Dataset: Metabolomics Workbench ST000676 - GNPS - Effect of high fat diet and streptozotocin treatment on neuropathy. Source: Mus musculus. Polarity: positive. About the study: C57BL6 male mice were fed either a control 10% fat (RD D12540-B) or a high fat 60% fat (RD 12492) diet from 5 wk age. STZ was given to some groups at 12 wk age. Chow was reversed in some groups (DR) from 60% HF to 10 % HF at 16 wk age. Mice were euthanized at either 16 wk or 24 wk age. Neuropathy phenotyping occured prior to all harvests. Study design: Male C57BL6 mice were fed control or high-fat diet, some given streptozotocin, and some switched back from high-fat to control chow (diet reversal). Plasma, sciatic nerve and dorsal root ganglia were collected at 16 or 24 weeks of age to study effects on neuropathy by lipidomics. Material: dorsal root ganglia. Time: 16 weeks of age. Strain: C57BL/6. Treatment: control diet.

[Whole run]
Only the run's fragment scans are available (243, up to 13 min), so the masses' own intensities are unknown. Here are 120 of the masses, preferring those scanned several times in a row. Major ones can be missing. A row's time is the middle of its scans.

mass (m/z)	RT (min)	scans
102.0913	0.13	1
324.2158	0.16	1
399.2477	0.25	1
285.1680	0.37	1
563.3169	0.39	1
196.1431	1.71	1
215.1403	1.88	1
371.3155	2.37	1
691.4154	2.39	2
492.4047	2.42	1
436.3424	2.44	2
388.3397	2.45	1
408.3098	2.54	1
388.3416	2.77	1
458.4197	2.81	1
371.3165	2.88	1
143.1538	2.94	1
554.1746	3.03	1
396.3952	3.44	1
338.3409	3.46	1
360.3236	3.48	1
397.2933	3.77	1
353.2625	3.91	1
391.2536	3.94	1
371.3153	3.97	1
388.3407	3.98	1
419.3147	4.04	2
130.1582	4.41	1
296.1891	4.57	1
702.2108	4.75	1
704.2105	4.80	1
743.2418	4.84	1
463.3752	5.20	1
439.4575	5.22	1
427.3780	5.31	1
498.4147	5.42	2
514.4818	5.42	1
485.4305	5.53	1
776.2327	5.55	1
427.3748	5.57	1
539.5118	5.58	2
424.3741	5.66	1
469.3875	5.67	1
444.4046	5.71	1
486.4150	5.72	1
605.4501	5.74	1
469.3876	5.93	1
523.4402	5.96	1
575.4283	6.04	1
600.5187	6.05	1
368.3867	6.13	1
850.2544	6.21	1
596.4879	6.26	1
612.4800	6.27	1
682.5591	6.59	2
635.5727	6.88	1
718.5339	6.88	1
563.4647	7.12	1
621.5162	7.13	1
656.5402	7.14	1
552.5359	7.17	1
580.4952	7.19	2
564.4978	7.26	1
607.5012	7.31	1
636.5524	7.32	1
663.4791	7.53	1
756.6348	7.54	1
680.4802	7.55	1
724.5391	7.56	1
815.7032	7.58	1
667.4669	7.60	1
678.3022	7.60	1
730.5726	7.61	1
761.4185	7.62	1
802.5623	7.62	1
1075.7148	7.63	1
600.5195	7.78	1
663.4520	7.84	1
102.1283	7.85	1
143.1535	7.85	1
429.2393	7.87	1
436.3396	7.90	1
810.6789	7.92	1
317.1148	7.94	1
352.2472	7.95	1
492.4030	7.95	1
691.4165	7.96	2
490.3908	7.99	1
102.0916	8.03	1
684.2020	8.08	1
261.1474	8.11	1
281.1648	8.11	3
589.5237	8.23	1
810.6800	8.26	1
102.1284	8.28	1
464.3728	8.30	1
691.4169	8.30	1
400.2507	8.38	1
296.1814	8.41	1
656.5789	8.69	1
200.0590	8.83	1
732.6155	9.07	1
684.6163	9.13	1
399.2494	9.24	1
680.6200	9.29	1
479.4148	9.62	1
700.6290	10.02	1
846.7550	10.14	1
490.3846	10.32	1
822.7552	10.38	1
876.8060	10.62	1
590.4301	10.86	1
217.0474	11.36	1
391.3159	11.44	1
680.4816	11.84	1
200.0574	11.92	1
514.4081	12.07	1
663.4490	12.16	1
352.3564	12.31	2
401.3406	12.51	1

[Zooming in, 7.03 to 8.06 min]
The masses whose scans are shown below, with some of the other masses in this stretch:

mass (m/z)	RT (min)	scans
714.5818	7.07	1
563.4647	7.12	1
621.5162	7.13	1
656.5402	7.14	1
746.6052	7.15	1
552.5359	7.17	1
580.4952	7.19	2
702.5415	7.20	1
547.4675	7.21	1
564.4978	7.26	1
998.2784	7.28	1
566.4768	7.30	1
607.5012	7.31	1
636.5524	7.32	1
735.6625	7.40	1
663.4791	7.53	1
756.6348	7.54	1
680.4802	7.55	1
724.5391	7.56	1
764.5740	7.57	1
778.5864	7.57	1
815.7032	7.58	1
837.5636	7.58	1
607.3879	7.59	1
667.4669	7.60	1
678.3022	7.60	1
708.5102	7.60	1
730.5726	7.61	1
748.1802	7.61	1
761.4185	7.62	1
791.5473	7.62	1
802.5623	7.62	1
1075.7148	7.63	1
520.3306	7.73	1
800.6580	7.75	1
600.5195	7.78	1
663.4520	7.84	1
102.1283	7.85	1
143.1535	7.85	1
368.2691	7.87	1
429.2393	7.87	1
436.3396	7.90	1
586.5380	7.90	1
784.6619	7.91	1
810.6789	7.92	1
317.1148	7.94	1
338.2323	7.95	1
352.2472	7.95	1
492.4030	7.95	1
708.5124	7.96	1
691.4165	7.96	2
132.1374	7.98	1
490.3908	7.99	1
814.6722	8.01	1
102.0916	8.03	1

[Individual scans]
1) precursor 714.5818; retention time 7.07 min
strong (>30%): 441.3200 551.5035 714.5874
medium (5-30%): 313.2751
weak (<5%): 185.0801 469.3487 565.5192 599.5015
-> C41H80NO8+; most likely C41H76O8 as [M+NH4]+. No structure assigned. Estimated probability 0.96.
Peak formulas, by exact mass:
  m/z 185.0801 C9H13O4+
  m/z 313.2751 C19H37O3+
  m/z 441.3200 C25H45O6+
  m/z 551.5035 C35H67O4+
  m/z 565.5192 C36H69O4+
  m/z 599.5015 C39H67O4+
  m/z 714.5874 C41H80NO8+ (precursor)

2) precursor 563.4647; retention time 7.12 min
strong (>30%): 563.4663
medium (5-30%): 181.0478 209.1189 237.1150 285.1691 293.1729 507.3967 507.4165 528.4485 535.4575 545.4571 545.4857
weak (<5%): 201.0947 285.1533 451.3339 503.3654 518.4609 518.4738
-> Precursor loses H2O to 545.4571. Formula candidates: C30H63N2O7+ 0.44.

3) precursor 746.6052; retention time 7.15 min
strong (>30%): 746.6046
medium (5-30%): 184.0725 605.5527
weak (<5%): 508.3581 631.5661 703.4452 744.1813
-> [M+H]+ of PC O-34:1, C42H84NO7P (rule-based lipid annotation).
Peak formulas, by exact mass:
  m/z 184.0725 C5H15NO4P+
  m/z 605.5527 C39H73O4+
  m/z 631.5661 C41H75O4+
  m/z 746.6046 C42H85NO7P+ (precursor)

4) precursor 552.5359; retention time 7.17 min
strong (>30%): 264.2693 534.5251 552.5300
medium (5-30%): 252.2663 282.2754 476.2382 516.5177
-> Fragments are those of a ceramide. Mass fits Cer 18:1;O2/17:0, C35H69NO3, as [M+H]+.
Peak formulas, by exact mass:
  m/z 252.2663 C17H34N+
  m/z 264.2693 C18H34N+
  m/z 516.5177 C35H66NO+
  m/z 534.5251 C35H68NO2+
  m/z 552.5300 C35H70NO3+ (precursor)

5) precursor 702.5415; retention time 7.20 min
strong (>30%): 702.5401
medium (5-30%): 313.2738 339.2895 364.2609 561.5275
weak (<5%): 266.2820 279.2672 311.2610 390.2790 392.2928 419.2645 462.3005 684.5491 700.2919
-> C39H77NO7P+; most likely C39H76NO7P as [M+H]+. No structure assigned. Estimated probability 1.00. Class: Glycerophospholipids.
Peak formulas, by exact mass:
  m/z 313.2738 C19H37O3+
  m/z 339.2895 C21H39O3+
  m/z 390.2790 C20H41NO4P+
  m/z 392.2928 C20H43NO4P+
  m/z 462.3005 C23H45NO6P+
  m/z 561.5275 C37H69O3+
  m/z 702.5401 C39H77NO7P+ (precursor)

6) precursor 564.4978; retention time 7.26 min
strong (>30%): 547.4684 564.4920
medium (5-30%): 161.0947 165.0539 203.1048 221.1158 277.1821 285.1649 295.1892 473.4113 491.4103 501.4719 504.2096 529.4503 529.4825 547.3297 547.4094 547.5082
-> Ion formula probably C35H66NO4+. Estimated probability 0.52.
Peak formulas, by exact mass:
  m/z 161.0947 C11H13O+
  m/z 165.0539 C9H9O3+
  m/z 203.1048 C13H15O2+
  m/z 221.1158 C13H17O3+
  m/z 295.1892 C17H27O4+
  m/z 491.4103 C31H55O4+
  m/z 501.4719 C34H61O2+
  m/z 547.4684 C35H63O4+
  m/z 564.4920 C35H66NO4+ (precursor)

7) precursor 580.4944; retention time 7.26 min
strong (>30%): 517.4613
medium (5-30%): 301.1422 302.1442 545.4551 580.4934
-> Ion formula probably C35H66NO5+. Estimated probability 0.58.
Peak formulas, by exact mass:
  m/z 517.4613 C34H61O3+
  m/z 545.4551 C35H61O4+
  m/z 580.4934 C35H66NO5+ (precursor)

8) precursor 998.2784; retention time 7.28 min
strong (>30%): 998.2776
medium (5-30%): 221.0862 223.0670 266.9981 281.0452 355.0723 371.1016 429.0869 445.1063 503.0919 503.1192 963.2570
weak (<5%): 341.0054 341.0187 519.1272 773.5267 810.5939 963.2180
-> Reads as siloxane background ion. A better scan would help confirm this. Estimated probability 0.87.

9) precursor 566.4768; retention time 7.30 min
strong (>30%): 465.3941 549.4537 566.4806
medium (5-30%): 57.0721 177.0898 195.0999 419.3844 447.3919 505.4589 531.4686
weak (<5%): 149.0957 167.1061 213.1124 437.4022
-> Precursor loses NH3 to 549.4537. Formula candidates: C34H64NO5+ 0.85. The first would be C34H60O5 as [M+NH4]+. Assuming C34H64NO5+: fragment formulas: 549.4537 C34H61O5+, 505.4589 C33H61O3+, 465.3941 C29H53O4+, 419.3844 C28H51O2+, 195.0999 C11H15O3+, 177.0898 C11H13O2+, 167.1061 C10H15O2+, 149.0957 C10H13O+.

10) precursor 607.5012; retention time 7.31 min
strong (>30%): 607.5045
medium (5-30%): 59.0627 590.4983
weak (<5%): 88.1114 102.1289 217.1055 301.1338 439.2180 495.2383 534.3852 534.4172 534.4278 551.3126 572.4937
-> Fragments with one fitting formula: 102.1289 C6H16N+, 88.1114 C5H14N+.

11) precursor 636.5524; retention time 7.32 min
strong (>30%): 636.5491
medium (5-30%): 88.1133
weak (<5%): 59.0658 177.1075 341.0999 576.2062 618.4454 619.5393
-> Ion formula probably C39H74NO5+. Estimated probability 0.88. Class: Glycerolipids. A better scan would help confirm this.

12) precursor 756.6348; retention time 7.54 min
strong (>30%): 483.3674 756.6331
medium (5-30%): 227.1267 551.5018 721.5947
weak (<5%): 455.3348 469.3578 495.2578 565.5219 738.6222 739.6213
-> Ion formula probably C44H86NO8+.
Peak formulas, by exact mass:
  m/z 227.1267 C12H19O4+
  m/z 455.3348 C26H47O6+
  m/z 483.3674 C28H51O6+
  m/z 551.5018 C35H67O4+
  m/z 565.5219 C36H69O4+
  m/z 721.5947 C44H81O7+
  m/z 756.6331 C44H86NO8+ (precursor)

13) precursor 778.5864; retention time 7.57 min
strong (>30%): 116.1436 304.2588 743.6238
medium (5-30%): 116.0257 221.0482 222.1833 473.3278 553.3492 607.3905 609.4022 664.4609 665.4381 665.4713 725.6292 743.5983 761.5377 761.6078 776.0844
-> Fragments with one fitting formula: 116.1436 C7H18N+.

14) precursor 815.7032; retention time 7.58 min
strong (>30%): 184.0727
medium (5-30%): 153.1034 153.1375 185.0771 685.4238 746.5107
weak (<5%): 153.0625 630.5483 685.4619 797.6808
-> Level 3: SM 42:1;O2 | C47H95N2O6P | [M+H]+.
Peak formulas, by exact mass:
  m/z 153.1375 C9H17N2+
  m/z 184.0727 C5H15NO4P+
  m/z 797.6808 C47H94N2O5P+

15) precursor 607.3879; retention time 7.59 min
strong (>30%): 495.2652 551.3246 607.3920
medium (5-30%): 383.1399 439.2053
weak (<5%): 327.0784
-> C38H56O4P+; most likely C38H55O4P as [M+H]+. No structure assigned. Estimated probability 0.86.
Ranked candidates for C38H55O4P [M+H]+:
  CC(C)(C)c1ccc(OP(=O)(Oc2ccc(C(C)(C)C)cc2C(C)(C)C)Oc2ccc(C(C)(C)C)cc2C(C)(C)C)cc1 (in silico), p=0.16
  (2-tert-butylphenyl) bis(2,4-ditert-butylphenyl) phosphate, CC(C)(C)c1ccc(OP(=O)(Oc2ccccc2C(C)(C)C)Oc2ccc(C(C)(C)C)cc2C(C)(C)C)c(C(C)(C)C)c1, p=0.04
  something else, p=0.80
Peak formulas, by exact mass:
  m/z 383.1399 C22H24O4P+
  m/z 439.2053 C26H32O4P+
  m/z 495.2652 C30H40O4P+
  m/z 551.3246 C34H48O4P+
  m/z 607.3920 C38H56O4P+ (precursor)

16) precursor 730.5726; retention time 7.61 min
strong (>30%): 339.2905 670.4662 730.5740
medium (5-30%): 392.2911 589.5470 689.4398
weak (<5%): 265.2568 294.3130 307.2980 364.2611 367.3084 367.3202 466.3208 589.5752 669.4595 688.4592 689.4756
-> Ion formula C41H81NO7P+; adduct and structure open. Estimated probability 0.94.
Peak formulas, by exact mass:
  m/z 294.3130 C20H40N+
  m/z 307.2980 C21H39O+
  m/z 339.2905 C21H39O3+
  m/z 367.3202 C23H43O3+
  m/z 730.5740 C41H81NO7P+ (precursor)

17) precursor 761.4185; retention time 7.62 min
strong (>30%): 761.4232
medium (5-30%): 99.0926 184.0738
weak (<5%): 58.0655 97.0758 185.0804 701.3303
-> Fragments with one fitting formula: 99.0926 C5H11N2+, 58.0655 C3H8N+.

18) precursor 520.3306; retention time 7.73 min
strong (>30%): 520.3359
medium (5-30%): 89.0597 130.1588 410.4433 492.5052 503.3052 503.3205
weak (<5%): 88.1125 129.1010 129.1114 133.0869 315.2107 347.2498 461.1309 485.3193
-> Precursor loses NH3 to 503.3052. Fragments with one fitting formula: 130.1588 C8H20N+, 129.1114 C5H13N4+, 89.0597 C4H9O2+, 88.1125 C5H14N+.

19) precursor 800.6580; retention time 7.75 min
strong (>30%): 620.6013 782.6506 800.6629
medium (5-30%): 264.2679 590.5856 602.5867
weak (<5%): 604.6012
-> C46H90NO9+; most likely C46H89NO9 as [M+H]+. No structure assigned. Estimated probability 1.00. Class: Fatty Acyls.
Peak formulas, by exact mass:
  m/z 264.2679 C18H34N+
  m/z 590.5856 C39H76NO2+
  m/z 602.5867 C40H76NO2+
  m/z 620.6013 C40H78NO3+
  m/z 782.6506 C46H88NO8+
  m/z 800.6629 C46H90NO9+ (precursor)

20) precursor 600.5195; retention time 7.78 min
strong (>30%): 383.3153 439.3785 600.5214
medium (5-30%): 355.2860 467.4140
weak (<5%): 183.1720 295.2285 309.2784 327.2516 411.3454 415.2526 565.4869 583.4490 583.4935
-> Level 3: TG 32:0 | C35H66O6 | [M+NH4]+. Only the total of carbons and double bonds is known.
Peak formulas, by exact mass:
  m/z 295.2285 C18H31O3+
  m/z 327.2516 C19H35O4+
  m/z 355.2860 C21H39O4+
  m/z 383.3153 C23H43O4+
  m/z 411.3454 C25H47O4+
  m/z 439.3785 C27H51O4+
  m/z 467.4140 C29H55O4+
  m/z 583.4935 C35H67O6+
  m/z 600.5214 C35H70NO6+ (precursor)

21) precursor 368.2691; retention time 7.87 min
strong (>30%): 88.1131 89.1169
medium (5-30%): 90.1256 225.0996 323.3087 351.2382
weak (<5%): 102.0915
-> Ion formula probably C21H36NO4+. What was isolated is the M+2 isotope of that ion. Estimated probability 0.56.

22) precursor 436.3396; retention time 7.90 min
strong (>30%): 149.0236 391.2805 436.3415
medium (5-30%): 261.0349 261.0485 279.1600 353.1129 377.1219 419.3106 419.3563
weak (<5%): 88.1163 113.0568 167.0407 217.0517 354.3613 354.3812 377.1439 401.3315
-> C26H46NO4+; most likely C26H42O4 as [M+NH4]+. No structure assigned. Estimated probability 0.88. Class: Benzene and substituted derivatives. A better scan would help confirm this.
Peak formulas, by exact mass:
  m/z 149.0236 C8H5O3+
  m/z 279.1600 C16H23O4+
  m/z 391.2805 C24H39O4+
  m/z 419.3106 C26H43O4+
  m/z 436.3415 C26H46NO4+ (precursor)

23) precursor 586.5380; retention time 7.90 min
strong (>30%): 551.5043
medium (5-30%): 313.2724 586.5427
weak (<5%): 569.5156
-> Lipid: DG 16:0_16:0 (C35H68O5, [M+NH4]+).
Peak formulas, by exact mass:
  m/z 313.2724 C19H37O3+
  m/z 551.5043 C35H67O4+
  m/z 586.5427 C35H72NO5+ (precursor)

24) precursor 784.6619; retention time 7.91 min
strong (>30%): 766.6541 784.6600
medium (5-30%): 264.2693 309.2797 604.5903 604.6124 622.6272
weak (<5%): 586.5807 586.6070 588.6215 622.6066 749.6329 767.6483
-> Ion C46H90NO8+; neutral C46H89NO8, RDBE 3; structure open.
Peak formulas, by exact mass:
  m/z 264.2693 C18H34N+
  m/z 309.2797 C20H37O2+
  m/z 586.5807 C36H76NO4+
  m/z 622.6272 C44H80N+
  m/z 749.6329 C46H85O7+
  m/z 766.6541 C46H88NO7+
  m/z 784.6600 C46H90NO8+ (precursor)

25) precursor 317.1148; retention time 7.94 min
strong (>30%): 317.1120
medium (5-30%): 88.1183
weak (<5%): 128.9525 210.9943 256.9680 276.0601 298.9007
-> Ion formula C16H22KO4+; adduct and structure open. Another ion of the same compound would help confirm this.

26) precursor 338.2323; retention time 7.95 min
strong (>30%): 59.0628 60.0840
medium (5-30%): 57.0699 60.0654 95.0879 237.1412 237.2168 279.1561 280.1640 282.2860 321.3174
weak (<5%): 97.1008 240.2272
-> Precursor loses C3H9N to 279.1561. Fragments with one fitting formula: 57.0699 C4H9+.

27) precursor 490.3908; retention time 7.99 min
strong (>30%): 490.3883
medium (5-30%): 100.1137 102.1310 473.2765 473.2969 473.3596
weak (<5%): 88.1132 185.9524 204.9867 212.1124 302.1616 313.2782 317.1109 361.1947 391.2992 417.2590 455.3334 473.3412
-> Ion formula C30H52NO4+; adduct and structure open. A better scan would help confirm this.

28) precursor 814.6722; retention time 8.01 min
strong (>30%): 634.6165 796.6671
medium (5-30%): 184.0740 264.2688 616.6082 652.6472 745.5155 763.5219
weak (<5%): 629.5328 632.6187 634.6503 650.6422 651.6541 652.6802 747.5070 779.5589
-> Likely the lipid HexCer 41:1;O3 (C47H91NO9, [M+H]+). Estimated probability 0.85.
Peak formulas, by exact mass:
  m/z 264.2688 C18H34N+
  m/z 616.6082 C41H78NO2+
  m/z 629.5328 C37H73O7+
  m/z 632.6187 C45H78N+
  m/z 634.6165 C41H80NO3+
  m/z 634.6503 C42H84NO2+
  m/z 650.6422 C42H84NO3+
  m/z 796.6671 C47H90NO8+

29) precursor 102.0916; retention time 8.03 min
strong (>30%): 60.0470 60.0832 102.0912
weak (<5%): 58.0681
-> Ion formula probably C5H12NO+.

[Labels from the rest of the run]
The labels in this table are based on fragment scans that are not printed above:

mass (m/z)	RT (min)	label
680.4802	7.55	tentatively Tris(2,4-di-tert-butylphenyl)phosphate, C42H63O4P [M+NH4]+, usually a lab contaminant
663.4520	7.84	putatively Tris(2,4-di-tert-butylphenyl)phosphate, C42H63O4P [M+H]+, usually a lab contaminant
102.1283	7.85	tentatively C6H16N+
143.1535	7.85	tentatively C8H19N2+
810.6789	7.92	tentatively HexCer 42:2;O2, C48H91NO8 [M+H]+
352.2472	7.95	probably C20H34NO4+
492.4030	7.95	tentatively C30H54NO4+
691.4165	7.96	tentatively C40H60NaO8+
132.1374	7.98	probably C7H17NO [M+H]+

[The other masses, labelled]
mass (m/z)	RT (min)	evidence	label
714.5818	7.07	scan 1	probably C41H76O8 [M+NH4]+
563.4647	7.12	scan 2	not assigned
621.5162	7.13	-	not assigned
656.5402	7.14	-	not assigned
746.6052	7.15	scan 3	PC O-34:1, C42H84NO7P [M+H]+
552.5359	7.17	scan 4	Cer 18:1;O2/17:0, C35H69NO3 [M+H]+
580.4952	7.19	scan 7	tentatively C35H66NO5+
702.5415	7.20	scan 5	probably C39H76NO7P [M+H]+
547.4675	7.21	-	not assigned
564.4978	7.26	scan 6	tentatively C35H66NO4+
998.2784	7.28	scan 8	probably a siloxane background ion
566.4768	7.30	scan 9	not assigned
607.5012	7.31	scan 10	not assigned
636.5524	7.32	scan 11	tentatively C39H74NO5+
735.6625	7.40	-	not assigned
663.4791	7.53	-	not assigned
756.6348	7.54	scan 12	tentatively C44H86NO8+
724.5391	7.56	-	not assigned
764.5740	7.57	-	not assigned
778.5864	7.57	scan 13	not assigned
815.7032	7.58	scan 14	SM 42:1;O2, C47H95N2O6P [M+H]+
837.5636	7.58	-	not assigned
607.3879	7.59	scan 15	probably C38H55O4P [M+H]+
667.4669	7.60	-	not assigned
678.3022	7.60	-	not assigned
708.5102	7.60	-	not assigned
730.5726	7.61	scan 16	C41H81NO7P+
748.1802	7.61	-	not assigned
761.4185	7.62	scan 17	not assigned
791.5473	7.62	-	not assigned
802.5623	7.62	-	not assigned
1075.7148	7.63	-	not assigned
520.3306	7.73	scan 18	not assigned
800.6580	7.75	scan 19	probably C46H89NO9 [M+H]+
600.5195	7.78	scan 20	TG 32:0, C35H66O6 [M+NH4]+
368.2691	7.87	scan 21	perhaps an isotope peak of C21H36NO4+
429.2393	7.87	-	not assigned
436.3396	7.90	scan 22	probably C26H42O4 [M+NH4]+
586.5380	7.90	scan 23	DG 16:0_16:0, C35H68O5 [M+NH4]+
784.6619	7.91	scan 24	C46H90NO8+
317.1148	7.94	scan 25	probably C16H22KO4+
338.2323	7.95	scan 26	not assigned
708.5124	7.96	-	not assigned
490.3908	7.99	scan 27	probably C30H52NO4+
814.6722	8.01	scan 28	likely HexCer 41:1;O3, C47H91NO9 [M+H]+
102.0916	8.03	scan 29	tentatively C5H12NO+